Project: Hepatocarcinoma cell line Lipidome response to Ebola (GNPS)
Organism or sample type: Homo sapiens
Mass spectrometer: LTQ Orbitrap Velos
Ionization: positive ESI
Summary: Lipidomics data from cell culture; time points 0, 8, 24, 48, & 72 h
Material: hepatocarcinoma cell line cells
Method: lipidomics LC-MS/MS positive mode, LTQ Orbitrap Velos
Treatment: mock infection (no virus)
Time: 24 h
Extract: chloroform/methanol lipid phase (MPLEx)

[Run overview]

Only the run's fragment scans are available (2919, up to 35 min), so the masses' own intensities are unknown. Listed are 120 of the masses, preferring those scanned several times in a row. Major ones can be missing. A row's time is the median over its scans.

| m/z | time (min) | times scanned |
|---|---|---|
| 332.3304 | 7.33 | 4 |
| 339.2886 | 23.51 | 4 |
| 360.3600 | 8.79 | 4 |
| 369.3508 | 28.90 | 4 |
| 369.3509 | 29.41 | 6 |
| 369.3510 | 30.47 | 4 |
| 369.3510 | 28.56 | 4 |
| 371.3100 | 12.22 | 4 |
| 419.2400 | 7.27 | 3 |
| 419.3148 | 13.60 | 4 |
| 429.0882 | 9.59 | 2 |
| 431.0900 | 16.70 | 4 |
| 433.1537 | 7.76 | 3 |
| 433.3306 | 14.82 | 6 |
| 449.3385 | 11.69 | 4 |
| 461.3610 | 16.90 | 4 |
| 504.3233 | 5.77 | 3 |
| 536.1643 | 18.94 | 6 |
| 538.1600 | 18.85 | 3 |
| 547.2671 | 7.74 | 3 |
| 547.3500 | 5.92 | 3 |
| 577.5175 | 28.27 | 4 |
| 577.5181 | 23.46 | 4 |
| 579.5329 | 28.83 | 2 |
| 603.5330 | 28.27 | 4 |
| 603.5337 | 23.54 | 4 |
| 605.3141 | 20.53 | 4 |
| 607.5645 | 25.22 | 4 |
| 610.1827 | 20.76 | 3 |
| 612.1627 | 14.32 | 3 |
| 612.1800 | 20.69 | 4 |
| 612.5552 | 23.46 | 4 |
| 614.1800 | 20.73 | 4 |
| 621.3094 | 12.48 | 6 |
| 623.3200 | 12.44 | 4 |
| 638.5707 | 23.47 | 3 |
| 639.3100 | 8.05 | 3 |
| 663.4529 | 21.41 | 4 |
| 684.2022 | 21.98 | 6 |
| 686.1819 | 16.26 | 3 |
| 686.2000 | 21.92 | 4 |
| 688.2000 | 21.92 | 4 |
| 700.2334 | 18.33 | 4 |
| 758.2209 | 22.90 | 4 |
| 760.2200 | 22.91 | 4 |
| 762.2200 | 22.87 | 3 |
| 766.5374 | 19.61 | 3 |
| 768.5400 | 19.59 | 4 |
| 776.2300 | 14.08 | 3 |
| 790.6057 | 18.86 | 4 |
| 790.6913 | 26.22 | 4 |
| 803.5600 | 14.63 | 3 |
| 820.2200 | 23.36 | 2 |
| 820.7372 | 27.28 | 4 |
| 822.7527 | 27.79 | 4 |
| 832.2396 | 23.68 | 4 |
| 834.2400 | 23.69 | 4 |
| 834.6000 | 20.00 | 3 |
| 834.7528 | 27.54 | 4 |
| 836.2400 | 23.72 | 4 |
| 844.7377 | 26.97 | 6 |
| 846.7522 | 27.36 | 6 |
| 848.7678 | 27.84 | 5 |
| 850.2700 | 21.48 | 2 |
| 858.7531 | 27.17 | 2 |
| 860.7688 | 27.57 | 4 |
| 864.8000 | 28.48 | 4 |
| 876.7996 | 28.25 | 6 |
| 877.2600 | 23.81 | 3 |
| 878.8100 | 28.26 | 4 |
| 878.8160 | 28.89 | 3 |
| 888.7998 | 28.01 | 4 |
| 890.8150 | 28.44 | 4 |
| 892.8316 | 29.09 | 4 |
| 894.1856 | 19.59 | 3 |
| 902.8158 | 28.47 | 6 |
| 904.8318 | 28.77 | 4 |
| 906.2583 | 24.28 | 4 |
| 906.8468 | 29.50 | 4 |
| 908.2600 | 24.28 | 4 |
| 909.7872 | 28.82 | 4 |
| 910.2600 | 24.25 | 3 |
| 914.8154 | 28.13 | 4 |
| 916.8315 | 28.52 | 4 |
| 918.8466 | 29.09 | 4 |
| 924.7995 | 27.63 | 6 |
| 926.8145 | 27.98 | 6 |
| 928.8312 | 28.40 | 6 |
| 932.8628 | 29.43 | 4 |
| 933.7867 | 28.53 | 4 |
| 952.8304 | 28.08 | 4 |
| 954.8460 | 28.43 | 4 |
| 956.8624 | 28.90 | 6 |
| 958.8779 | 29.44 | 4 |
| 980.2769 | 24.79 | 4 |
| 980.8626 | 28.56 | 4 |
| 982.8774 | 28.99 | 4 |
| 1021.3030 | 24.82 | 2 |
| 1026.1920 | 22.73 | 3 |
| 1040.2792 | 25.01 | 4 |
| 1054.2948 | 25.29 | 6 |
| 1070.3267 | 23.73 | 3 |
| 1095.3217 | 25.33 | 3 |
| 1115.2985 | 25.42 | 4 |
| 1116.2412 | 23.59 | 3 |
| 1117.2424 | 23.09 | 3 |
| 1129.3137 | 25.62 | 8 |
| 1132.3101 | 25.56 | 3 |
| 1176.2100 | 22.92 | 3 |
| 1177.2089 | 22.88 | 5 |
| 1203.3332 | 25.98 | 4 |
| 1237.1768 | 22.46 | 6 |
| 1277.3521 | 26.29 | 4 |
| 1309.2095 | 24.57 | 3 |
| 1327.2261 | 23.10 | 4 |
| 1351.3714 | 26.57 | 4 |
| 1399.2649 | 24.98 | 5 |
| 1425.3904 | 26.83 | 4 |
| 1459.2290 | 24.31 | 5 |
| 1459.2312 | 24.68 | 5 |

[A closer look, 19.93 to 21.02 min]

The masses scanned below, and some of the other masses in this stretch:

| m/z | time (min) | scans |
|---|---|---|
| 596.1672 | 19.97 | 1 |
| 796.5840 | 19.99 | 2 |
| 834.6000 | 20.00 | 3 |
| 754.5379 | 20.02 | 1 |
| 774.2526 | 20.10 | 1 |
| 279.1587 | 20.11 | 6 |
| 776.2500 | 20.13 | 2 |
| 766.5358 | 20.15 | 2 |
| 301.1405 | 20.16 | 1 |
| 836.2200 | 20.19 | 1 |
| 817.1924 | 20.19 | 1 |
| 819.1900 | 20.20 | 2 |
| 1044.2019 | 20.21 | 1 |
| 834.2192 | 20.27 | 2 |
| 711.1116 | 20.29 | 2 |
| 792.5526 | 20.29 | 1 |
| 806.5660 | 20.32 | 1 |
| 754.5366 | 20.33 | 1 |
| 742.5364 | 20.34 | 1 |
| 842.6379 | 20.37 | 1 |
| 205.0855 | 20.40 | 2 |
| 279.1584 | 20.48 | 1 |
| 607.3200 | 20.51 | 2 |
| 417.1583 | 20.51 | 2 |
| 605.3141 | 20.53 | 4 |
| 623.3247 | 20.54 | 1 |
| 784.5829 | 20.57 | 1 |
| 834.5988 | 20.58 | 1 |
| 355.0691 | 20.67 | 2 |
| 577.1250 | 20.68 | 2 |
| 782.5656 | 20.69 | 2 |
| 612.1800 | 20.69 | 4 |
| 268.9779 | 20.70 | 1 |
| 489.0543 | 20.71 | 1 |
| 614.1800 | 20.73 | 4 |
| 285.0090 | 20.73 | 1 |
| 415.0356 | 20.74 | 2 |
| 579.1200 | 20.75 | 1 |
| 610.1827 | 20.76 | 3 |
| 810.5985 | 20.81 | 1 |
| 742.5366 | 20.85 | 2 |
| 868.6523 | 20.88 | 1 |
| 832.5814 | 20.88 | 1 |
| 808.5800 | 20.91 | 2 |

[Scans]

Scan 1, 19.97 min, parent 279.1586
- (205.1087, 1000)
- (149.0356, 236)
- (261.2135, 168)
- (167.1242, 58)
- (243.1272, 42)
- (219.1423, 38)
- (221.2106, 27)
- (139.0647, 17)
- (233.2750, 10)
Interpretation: Composition C16H23O4+; not identified further. A better scan would help confirm this. Much of the strong signal is not assigned to this ion.

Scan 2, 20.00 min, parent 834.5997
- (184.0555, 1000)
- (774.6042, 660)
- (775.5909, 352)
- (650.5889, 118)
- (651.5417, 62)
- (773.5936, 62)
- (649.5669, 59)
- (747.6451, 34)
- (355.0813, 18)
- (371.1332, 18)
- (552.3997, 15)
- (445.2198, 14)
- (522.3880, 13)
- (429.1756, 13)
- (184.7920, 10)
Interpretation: Tentative composition C48H85NO8P+. A better scan would help confirm this.

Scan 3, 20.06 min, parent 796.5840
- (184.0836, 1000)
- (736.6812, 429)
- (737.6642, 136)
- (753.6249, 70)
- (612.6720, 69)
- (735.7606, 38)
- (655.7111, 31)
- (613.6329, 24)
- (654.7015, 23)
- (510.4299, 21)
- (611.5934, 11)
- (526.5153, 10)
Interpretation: Composition C45H83NO8P+; not identified further. A better scan would help confirm this. Much of the strong signal is not assigned to this ion.

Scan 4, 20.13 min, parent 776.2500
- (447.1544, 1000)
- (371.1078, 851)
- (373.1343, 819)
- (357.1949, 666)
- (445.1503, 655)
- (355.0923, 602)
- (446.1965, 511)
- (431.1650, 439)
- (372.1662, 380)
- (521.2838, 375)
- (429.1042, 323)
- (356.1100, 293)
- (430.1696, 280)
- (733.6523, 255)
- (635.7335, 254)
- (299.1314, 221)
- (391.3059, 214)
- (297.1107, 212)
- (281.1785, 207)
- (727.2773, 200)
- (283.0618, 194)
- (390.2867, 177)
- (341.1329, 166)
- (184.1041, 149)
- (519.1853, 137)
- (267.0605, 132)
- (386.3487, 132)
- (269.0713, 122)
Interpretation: Likely siloxane background ion. A better scan would help confirm this.

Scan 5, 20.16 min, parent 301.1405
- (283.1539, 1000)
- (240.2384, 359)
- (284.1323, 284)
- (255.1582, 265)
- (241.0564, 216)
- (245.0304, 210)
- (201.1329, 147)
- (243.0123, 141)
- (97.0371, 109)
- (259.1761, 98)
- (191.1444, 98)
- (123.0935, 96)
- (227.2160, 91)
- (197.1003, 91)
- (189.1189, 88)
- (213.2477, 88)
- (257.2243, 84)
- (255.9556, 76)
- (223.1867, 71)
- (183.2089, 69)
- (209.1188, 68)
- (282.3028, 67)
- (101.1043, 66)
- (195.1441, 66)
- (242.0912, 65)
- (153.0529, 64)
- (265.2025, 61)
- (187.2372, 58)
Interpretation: Tentative composition C16H22NaO4+. This ion alone may not settle the call. Much of the strong signal is not assigned to this ion.

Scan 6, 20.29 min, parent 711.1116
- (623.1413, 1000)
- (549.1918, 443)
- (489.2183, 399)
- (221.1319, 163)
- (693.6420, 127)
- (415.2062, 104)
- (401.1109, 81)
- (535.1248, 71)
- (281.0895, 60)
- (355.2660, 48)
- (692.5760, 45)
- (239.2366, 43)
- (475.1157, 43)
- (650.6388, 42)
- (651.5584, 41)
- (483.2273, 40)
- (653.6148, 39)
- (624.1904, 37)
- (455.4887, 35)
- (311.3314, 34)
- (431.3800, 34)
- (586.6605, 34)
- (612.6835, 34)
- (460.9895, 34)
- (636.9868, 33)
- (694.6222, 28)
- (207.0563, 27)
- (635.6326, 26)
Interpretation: Likely siloxane background ion. A better scan would help confirm this.

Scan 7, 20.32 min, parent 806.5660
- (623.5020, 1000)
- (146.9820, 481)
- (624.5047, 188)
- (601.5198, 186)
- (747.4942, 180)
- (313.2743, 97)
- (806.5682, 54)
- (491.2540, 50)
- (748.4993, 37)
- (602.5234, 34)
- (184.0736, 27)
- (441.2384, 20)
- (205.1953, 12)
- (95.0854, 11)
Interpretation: Tentative composition C44H82NNaO8P+. Likely class: Glycerophospholipids.
Annotated peaks:
  806.5682 C44H82NNaO8P+ precursor
  747.4942 C41H73NaO8P+ loss of C3H9N
  601.5198 C39H69O4+
  491.2540 C25H41NaO6P+
  313.2743 C19H37O3+
  146.9820 C2H5NaO4P+

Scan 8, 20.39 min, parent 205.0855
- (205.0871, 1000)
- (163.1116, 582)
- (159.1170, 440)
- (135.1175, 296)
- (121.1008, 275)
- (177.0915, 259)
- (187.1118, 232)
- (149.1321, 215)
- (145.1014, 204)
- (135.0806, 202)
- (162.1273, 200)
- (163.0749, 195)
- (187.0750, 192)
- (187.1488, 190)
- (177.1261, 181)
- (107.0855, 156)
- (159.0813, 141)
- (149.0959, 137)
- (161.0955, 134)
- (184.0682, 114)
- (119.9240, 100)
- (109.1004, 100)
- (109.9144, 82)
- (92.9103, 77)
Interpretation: Tentative composition C12H13O3+. This spectrum alone may not be enough to confirm it.

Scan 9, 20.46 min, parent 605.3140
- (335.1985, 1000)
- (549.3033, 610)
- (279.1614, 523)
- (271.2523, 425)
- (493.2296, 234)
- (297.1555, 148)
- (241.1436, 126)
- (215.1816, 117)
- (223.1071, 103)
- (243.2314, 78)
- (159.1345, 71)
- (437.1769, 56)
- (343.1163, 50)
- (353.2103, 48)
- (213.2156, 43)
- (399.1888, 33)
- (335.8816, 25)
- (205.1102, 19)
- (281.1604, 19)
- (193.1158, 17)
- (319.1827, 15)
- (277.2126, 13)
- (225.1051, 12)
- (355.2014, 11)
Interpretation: Composition C33H51O6P2+; not identified further. A better scan would help confirm this.

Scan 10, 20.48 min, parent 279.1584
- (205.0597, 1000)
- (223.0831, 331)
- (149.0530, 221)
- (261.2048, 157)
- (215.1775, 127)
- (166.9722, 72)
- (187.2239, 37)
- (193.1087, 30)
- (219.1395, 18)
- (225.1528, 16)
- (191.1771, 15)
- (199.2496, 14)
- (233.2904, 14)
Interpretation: Composition C16H23O4+; not identified further. A better scan would help confirm this. Much of the strong signal is not assigned to this ion.

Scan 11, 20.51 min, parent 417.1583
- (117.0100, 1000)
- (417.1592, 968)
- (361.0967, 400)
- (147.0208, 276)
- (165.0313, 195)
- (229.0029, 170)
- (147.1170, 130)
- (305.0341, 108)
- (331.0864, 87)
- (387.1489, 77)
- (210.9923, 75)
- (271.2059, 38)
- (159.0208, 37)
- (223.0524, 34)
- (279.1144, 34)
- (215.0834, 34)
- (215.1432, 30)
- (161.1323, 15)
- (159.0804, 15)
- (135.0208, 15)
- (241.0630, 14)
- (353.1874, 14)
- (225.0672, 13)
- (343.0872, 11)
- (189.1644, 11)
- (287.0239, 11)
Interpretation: [M+H]+ of C19H30O6P2; best candidate, uncertain: CC(C)(C)c1ccc(OP2OCC3(COP(O)OC3)CO2)c(C(C)(C)C)c1.
Annotated peaks:
  417.1592 C19H31O6P2+ precursor
  387.1489 C18H29O5P2+ loss of CH2O
  361.0967 C15H23O6P2+ loss of C4H8
  331.0864 C14H21O5P2+ loss of C5H10O
  305.0341 C11H15O6P2+ loss of C8H16
  229.0029 C5H11O6P2+ loss of C14H20
  210.9923 C5H9O5P2+
  147.1170 C11H15+
  147.0208 C5H8O3P+
Chance of each structure for C19H30O6P2 [M+H]+:
  CC(C)(C)c1ccc(OP2OCC3(COP(O)OC3)CO2)c(C(C)(C)C)c1 (57%)
  CC(C)(C)c1cccc(C(C)(C)C)c1OP1OCC2(COP(O)OC2)CO1 (in silico) (3%)
  something else (40%)

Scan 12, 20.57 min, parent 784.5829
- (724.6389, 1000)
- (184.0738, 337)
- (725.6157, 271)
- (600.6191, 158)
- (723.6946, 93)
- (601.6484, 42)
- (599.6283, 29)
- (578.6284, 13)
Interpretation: Tentative composition C44H83NO8P+. Much of the strong signal is not assigned to this ion.

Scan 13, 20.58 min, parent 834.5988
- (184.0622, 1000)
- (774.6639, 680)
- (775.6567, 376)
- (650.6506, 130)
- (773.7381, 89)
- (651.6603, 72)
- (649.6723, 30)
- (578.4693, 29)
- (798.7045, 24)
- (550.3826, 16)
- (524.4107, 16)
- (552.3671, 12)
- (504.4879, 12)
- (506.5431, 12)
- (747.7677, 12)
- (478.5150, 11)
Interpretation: Composition C48H85NO8P+; not identified further. A better scan would help confirm this.

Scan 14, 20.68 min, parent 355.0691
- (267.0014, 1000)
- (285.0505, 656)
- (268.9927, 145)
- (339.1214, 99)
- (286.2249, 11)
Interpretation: Likely siloxane background ion. A better scan would help confirm this.

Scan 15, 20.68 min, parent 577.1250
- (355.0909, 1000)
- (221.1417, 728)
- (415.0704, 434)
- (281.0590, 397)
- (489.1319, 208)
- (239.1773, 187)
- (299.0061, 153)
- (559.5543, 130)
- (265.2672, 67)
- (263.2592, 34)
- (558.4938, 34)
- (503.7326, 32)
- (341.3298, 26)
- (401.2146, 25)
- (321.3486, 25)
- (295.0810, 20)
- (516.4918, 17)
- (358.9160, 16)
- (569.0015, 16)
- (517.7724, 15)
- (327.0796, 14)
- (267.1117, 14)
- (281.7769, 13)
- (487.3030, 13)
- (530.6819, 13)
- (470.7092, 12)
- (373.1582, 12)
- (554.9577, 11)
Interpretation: Likely siloxane background ion. A better scan would help confirm this.

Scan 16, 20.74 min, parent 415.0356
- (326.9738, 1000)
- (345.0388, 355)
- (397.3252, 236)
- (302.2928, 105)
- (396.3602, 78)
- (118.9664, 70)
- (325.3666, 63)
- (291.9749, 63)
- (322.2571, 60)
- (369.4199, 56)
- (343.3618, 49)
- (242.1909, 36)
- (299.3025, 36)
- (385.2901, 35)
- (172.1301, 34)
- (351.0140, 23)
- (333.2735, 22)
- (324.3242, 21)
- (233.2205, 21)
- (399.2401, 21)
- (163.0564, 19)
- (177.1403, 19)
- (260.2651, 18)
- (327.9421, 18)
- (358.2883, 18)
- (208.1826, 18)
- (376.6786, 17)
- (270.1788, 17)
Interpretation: Likely inorganic or metal-containing ion. A better scan would help confirm this.

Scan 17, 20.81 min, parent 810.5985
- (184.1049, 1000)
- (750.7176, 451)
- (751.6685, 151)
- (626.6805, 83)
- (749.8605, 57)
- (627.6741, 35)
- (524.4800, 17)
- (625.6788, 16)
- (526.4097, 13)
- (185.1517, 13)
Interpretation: Tentative composition C46H85NO8P+. Much of the strong signal is not assigned to this ion.

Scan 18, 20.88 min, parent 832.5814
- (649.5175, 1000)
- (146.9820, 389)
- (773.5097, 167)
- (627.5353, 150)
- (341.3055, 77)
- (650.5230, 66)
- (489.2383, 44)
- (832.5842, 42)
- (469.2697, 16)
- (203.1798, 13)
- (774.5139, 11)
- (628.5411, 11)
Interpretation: Tentatively the lipid PC 38:4 (C46H84NO8P, [M+Na]+).
Annotated peaks:
  832.5842 C46H84NNaO8P+ precursor
  773.5097 C43H75NaO8P+ loss of C3H9N
  627.5353 C41H71O4+
  489.2383 C25H39NaO6P+
  341.3055 C21H41O3+
  146.9820 C2H5NaO4P+

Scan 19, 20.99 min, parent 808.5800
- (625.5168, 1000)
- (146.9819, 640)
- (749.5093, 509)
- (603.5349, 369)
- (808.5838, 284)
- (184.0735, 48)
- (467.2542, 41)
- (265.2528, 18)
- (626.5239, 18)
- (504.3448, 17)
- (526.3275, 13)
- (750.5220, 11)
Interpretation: Composition C44H84NNaO8P+; not identified further. Likely class: Glycerophospholipids.
Annotated peaks:
  808.5838 C44H84NNaO8P+ precursor
  749.5093 C41H75NaO8P+ loss of C3H9N
  603.5349 C39H71O4+
  467.2542 C23H41NaO6P+
  146.9819 C2H5NaO4P+

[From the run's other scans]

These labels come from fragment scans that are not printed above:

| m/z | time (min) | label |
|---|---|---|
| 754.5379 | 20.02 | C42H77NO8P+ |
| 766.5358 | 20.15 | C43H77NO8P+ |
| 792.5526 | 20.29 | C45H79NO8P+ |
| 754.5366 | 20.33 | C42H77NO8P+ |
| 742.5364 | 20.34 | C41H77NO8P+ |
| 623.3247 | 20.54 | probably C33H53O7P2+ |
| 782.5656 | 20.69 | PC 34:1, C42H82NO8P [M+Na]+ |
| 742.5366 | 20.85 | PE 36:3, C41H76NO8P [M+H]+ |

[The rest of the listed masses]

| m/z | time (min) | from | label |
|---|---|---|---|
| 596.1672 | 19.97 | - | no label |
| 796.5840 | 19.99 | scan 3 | probably C45H83NO8P+ (the spectrum may be mixed) |
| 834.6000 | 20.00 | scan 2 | tentatively C48H85NO8P+ |
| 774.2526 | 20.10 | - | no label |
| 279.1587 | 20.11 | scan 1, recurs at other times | probably C16H23O4+ (the spectrum may be mixed) (perhaps background, or a peak's tail) |
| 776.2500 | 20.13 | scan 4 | probably a siloxane background ion |
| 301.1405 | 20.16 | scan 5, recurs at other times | tentatively C16H22NaO4+ (the spectrum may be mixed) (perhaps background, or a peak's tail) |
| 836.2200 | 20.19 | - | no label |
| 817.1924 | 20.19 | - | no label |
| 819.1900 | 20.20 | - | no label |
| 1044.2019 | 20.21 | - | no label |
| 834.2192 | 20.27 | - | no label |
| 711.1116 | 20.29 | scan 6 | probably a siloxane background ion |
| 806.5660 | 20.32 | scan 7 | tentatively C44H82NNaO8P+ |
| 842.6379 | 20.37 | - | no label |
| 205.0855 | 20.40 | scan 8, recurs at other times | tentatively C12H13O3+ (perhaps background, or a peak's tail) |
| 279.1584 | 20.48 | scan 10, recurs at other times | probably C16H23O4+ (the spectrum may be mixed) (perhaps background, or a peak's tail) |
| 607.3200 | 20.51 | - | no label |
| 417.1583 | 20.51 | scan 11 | tentatively CC(C)(C)c1ccc(OP2OCC3(COP(O)OC3)CO2)c(C(C)(C)C)c1, C19H30O6P2 [M+H]+, usually a lab contaminant |
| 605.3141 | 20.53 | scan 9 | probably C33H51O6P2+ |
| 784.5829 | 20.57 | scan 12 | tentatively C44H83NO8P+ (the spectrum may be mixed) |
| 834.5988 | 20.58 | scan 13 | probably C48H85NO8P+ |
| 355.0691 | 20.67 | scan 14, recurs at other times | probably a siloxane background ion (perhaps background, or a peak's tail) |
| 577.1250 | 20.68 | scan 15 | probably a siloxane background ion |
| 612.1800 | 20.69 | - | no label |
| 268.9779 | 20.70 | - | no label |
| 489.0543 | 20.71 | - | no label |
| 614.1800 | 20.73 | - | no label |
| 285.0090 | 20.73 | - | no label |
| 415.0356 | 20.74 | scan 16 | probably an inorganic or metal-containing ion |
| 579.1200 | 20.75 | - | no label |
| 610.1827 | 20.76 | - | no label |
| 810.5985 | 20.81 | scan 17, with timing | probably [M+H]+ of the molecule that gives 832.5814 (tentatively PC 38:4) |
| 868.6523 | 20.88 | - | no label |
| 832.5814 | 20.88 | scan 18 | tentatively PC 38:4, C46H84NO8P [M+Na]+ |
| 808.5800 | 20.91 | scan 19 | C44H84NNaO8P+ |

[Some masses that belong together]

- At 20.88 min, 2 masses probably come from one molecule, tentatively PC 38:4 (C46H84NO8P): 832.5814 [M+Na]+ and 810.5985 [M+H]+.